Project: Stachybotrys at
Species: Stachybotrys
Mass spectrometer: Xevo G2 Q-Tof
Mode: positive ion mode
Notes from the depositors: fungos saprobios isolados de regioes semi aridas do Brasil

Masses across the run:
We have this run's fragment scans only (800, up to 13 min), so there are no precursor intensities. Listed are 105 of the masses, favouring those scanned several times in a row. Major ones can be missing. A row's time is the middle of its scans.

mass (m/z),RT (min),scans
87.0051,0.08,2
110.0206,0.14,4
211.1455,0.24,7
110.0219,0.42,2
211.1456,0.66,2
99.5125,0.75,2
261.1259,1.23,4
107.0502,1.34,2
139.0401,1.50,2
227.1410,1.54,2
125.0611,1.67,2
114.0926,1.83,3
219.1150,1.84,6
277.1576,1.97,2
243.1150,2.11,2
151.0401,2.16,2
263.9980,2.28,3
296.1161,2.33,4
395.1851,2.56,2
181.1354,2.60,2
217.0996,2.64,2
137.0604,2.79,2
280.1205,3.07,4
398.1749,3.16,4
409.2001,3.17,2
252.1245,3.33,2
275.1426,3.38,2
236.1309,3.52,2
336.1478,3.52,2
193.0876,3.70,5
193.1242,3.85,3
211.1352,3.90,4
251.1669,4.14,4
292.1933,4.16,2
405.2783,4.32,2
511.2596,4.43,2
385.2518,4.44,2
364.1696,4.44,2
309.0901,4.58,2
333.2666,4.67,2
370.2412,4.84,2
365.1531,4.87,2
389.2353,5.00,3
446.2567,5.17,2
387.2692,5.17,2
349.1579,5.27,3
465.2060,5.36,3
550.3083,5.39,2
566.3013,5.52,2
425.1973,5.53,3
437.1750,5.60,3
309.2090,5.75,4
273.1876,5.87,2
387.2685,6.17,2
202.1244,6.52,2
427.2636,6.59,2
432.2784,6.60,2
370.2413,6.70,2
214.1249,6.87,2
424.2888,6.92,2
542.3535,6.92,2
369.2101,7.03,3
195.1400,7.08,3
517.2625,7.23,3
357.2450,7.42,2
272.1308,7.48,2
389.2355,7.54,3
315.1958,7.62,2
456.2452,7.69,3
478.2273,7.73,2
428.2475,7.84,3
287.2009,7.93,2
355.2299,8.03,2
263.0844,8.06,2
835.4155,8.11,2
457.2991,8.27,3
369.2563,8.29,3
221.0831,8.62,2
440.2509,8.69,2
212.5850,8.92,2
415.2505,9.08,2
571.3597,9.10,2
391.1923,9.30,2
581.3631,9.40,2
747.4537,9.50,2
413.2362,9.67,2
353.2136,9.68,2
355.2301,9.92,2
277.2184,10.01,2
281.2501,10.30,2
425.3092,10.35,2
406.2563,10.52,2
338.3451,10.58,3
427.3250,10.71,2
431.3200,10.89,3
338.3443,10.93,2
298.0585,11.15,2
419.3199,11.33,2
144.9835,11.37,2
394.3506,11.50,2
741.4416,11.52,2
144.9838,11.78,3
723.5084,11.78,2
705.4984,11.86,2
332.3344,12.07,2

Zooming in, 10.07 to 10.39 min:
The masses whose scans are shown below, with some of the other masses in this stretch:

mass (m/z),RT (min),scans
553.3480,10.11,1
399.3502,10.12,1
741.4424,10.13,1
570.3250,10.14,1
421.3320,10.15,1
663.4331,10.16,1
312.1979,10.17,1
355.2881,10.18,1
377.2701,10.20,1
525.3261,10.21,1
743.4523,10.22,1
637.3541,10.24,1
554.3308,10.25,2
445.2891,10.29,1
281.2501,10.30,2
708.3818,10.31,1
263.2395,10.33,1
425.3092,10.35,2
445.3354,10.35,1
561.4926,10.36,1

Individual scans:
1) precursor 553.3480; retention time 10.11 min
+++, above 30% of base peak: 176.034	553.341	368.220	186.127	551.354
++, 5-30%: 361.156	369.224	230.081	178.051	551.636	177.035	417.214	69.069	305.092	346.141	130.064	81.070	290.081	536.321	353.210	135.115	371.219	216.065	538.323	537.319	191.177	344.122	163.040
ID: Candidate ion formulas, none certain: C28H49N4O5S+ 0.20. Small ions: 130.064 C9H8N+, 81.070 C6H9+, 69.069 C5H9+.

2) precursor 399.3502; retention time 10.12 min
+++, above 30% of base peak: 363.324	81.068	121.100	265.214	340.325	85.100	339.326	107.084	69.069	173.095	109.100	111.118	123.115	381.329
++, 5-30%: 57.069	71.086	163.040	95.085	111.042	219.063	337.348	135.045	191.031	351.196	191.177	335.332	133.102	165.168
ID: Best ion formula, uncertain: C24H47O4+. This scan alone may not settle the call.

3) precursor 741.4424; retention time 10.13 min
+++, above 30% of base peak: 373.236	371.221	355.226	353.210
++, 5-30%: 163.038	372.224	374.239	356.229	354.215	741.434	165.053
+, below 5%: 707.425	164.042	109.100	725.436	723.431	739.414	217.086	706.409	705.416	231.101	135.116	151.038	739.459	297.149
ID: Best ion formula, uncertain: C46H61O8+. This ion alone may not settle the call. Estimated probability 0.82.
Peak formulas, by exact mass:
- 163.038 C9H7O3+
- 165.053 C9H9O3+
- 353.210 C23H29O3+
- 355.226 C23H31O3+
- 371.221 C23H31O4+
- 373.236 C23H33O4+
- 741.434 precursor

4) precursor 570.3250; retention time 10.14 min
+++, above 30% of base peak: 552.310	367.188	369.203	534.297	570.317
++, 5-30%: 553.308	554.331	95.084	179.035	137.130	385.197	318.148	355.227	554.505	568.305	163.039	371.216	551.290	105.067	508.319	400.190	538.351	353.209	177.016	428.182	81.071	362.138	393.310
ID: Neutral losses: H2O to 552.310, 2 H2O to 534.297. Small ions: 81.071 C6H9+.

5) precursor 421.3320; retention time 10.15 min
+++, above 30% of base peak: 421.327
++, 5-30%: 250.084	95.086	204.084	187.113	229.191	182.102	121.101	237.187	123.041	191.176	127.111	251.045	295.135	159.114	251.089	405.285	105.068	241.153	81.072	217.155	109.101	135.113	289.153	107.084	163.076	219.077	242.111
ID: Best ion formula, uncertain: C24H46NaO4+. This ion alone may not settle the call.

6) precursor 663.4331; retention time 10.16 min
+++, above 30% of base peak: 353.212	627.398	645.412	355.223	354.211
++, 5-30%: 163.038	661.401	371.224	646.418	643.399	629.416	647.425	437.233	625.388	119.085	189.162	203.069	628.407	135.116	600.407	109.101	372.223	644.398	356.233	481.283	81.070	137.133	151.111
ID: Neutral losses: H2O to 645.412. Small ions: 119.085 C9H11+, 109.101 C8H13+, 81.070 C6H9+.

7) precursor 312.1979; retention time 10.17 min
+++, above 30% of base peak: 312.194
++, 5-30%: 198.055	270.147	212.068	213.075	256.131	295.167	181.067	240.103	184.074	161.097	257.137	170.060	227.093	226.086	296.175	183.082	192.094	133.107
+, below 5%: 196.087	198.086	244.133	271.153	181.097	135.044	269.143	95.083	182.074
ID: Neutral losses: NH3 to 295.167, C3H6 to 270.147, C4H8 to 256.131, C5H8 to 244.133.

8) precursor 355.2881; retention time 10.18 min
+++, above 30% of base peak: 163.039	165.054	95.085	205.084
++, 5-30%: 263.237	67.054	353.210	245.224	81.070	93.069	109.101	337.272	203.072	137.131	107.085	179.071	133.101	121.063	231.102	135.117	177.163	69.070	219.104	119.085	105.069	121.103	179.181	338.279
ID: Composition C21H39O4+; not identified further.

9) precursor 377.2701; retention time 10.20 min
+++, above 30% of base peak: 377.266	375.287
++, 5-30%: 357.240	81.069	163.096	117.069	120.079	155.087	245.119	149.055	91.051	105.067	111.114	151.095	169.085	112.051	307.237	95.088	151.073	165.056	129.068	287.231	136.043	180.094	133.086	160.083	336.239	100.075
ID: Small ions: 133.086 C6H13O3+.

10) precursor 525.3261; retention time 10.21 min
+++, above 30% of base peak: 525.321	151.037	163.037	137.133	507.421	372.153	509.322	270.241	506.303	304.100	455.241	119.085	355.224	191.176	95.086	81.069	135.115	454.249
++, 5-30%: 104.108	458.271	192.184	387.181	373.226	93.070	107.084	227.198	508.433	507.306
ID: Small ions: 137.133 C10H17+, 119.085 C9H11+, 95.086 C7H11+, 93.070 C7H9+, 81.069 C6H9+.

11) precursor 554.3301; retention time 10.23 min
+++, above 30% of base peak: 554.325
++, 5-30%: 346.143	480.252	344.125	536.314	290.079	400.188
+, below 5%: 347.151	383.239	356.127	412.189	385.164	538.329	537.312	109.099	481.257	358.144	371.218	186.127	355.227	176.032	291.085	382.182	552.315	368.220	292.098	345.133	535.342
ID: Neutral losses: H2O to 536.314.

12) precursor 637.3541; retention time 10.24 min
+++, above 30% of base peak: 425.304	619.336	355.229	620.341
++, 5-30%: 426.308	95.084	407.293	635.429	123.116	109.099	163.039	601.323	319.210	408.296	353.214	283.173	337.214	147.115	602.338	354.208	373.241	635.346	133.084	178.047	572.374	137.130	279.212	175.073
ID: Neutral losses: H2O to 619.336, 2 H2O to 601.323. Small ions: 123.116 C9H15+.

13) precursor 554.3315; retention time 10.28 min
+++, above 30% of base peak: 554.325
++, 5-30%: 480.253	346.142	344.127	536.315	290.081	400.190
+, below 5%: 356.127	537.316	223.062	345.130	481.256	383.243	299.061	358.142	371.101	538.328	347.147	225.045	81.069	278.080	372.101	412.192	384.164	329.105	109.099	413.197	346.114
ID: Neutral losses: H2O to 536.315.

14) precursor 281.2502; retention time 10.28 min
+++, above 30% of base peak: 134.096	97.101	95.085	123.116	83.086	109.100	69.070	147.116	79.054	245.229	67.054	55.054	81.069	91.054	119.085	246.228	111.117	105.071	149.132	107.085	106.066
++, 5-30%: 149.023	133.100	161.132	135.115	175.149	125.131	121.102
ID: Composition C18H33O2+; not identified further. Estimated probability 1.00. Likely class: Fatty Acyls.
Peak formulas, by exact mass:
- 55.054 C4H7+
- 67.054 C5H7+
- 69.070 C5H9+
- 79.054 C6H7+
- 81.069 C6H9+
- 83.086 C6H11+
- 91.054 C7H7+
- 95.085 C7H11+
- 97.101 C7H13+
- 107.085 C8H11+
- 109.100 C8H13+
- 111.117 C8H15+
- 119.085 C9H11+
- 121.102 C9H13+
- 123.116 C9H15+
- 133.100 C10H13+
- 147.116 C11H15+
- 149.132 C11H17+

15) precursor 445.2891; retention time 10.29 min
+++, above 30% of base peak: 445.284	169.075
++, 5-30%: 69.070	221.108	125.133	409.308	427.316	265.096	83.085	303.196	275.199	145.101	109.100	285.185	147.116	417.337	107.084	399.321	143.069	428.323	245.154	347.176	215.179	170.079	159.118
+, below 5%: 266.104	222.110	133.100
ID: Candidate ion formulas, none certain: C29H37N2O2+ 0.22. Neutral losses: HCl to 409.308. Small ions: 145.101 C11H13+, 125.133 C9H17+, 109.100 C8H13+, 83.085 C6H11+, 69.070 C5H9+.

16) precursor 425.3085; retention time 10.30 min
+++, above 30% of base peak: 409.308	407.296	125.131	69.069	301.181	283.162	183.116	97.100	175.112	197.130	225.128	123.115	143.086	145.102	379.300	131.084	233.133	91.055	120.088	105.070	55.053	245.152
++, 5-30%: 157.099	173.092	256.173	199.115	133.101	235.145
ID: Best ion formula, uncertain: C28H41O3+. Estimated probability 0.84.
Peak formulas, by exact mass:
- 55.053 C4H7+
- 69.069 C5H9+
- 97.100 C7H13+
- 105.070 C8H9+
- 125.131 C9H17+
- 133.101 C10H13+
- 143.086 C11H11+
- 175.112 C12H15O+
- 183.116 C14H15+
- 225.128 C16H17O+
- 233.133 C18H17+
- 245.152 C16H21O2+
- 301.181 C19H25O3+
- 379.300 C27H39O+ loss of CH2O2
- 407.296 C28H39O2+ loss of H2O

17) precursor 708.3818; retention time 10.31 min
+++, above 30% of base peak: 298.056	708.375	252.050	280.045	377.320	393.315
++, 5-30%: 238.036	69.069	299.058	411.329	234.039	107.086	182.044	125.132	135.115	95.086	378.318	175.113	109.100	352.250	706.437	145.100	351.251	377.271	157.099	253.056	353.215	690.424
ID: Small ions: 145.100 C11H13+, 125.132 C9H17+, 107.086 C8H11+, 95.086 C7H11+, 69.069 C5H9+.

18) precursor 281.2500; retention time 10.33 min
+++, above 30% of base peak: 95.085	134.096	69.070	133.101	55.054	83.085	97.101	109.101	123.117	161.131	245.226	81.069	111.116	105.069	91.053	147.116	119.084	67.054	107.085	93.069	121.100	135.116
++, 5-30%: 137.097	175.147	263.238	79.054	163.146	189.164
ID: Composition C18H33O2+; not identified further. Estimated probability 1.00.
Peak formulas, by exact mass:
- 55.054 C4H7+
- 67.054 C5H7+
- 69.070 C5H9+
- 79.054 C6H7+
- 81.069 C6H9+
- 83.085 C6H11+
- 91.053 C7H7+
- 93.069 C7H9+
- 95.085 C7H11+
- 97.101 C7H13+
- 105.069 C8H9+
- 107.085 C8H11+
- 109.101 C8H13+
- 111.116 C8H15+
- 121.100 C9H13+
- 123.117 C9H15+
- 133.101 C10H13+
- 135.116 C10H15+
- 137.097 C9H13O+
- 147.116 C11H15+
- 245.226 C18H29+ loss of 2 H2O
- 263.238 C18H31O+ loss of H2O

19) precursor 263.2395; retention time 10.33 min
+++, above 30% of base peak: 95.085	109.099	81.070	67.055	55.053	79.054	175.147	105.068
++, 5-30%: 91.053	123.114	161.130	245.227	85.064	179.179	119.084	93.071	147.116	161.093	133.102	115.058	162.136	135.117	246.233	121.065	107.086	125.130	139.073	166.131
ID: Composition C18H31O+; not identified further. Estimated probability 1.00.
Peak formulas, by exact mass:
- 55.053 C4H7+
- 67.055 C5H7+
- 79.054 C6H7+
- 81.070 C6H9+
- 85.064 C5H9O+
- 91.053 C7H7+
- 93.071 C7H9+
- 95.085 C7H11+
- 107.086 C8H11+
- 121.065 C8H9O+
- 135.117 C10H15+
- 147.116 C11H15+
- 175.147 C13H19+ loss of C5H12O
- 179.179 C13H23+ loss of C5H8O
- 245.227 C18H29+ loss of H2O
- 246.233 C18H30+•

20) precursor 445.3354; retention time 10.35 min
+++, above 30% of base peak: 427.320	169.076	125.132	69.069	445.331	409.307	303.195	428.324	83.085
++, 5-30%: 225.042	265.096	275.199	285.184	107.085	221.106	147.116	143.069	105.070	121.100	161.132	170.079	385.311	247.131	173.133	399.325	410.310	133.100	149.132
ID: Likely formula C28H44O4 ([M+H]+, ion C28H45O4+). Estimated probability 0.84.
Peak formulas, by exact mass:
- 69.069 C5H9+
- 83.085 C6H11+
- 105.070 C8H9+
- 107.085 C8H11+
- 121.100 C9H13+
- 125.132 C9H17+
- 133.100 C10H13+
- 143.069 C7H11O3+
- 147.116 C11H15+
- 149.132 C11H17+
- 161.132 C12H17+
- 173.133 C13H17+
- 275.199 C18H27O2+
- 285.184 C19H25O2+
- 303.195 C19H27O3+
- 385.311 C26H41O2+ loss of C2H4O2
- 399.325 C27H43O2+ loss of CH2O2
- 409.307 C28H41O2+ loss of 2 H2O
- 427.320 C28H43O3+ loss of H2O
- 445.331 precursor
Chance of each structure for C28H44O4 [M+H]+:
- 3beta,5alpha,9alpha-trihydroxyergosta-7,22-dien-6-one, CC(C)C(C)C=CC(C)C1CCC2C3=CC(=O)C4(O)CC(O)CCC4(C)C3(O)CCC21C 19%
- CC(C)C(C)C=CC(C)C1CCC2C1(C)CCC1C23OOC2(CC(O)CCC12C)C1OC13 9%
- CC(C)C(C)C=CC(C)C1CCC2C1(C)CCC1C23OOC2(C=C3O)CC(O)CCC12C 4%
- CC(C)C(C)C=CC(C)C1CCC2C3(CCC12C)CC(=O)C1(O)CC(O)CCC1(C)C3=O 3%
- other 65%

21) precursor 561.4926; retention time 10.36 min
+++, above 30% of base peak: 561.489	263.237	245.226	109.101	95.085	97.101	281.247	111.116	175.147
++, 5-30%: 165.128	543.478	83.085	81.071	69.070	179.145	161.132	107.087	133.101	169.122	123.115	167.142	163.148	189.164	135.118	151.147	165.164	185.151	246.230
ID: Composition C36H65O4+; not identified further. Estimated probability 1.00. Likely class: Fatty Acyls.
Peak formulas, by exact mass:
- 69.070 C5H9+
- 83.085 C6H11+
- 95.085 C7H11+
- 97.101 C7H13+
- 109.101 C8H13+
- 111.116 C8H15+
- 133.101 C10H13+
- 151.147 C11H19+
- 161.132 C12H17+
- 163.148 C12H19+
- 165.164 C12H21+
- 167.142 C11H19O+
- 169.122 C10H17O2+
- 175.147 C13H19+
- 189.164 C14H21+
- 245.226 C18H29+
- 263.237 C18H31O+
- 281.247 C18H33O2+
- 543.478 C36H63O3+ loss of H2O
- 561.489 precursor

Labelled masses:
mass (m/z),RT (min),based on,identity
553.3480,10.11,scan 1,unassigned
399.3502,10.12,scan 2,tentatively C24H47O4+
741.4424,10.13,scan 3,tentatively C46H61O8+
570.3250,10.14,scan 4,unassigned
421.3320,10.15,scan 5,tentatively C24H46NaO4+
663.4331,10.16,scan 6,unassigned
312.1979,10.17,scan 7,unassigned
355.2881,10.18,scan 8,probably C21H39O4+
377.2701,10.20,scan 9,unassigned
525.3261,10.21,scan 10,unassigned
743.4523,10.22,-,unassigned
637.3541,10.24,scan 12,unassigned
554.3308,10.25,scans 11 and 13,unassigned
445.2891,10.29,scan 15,unassigned
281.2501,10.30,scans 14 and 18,C18H33O2+
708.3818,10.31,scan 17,unassigned
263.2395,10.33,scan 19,C18H31O+
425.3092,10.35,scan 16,tentatively C28H41O3+
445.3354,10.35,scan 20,probably C28H44O4 [M+H]+
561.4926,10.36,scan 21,C36H65O4+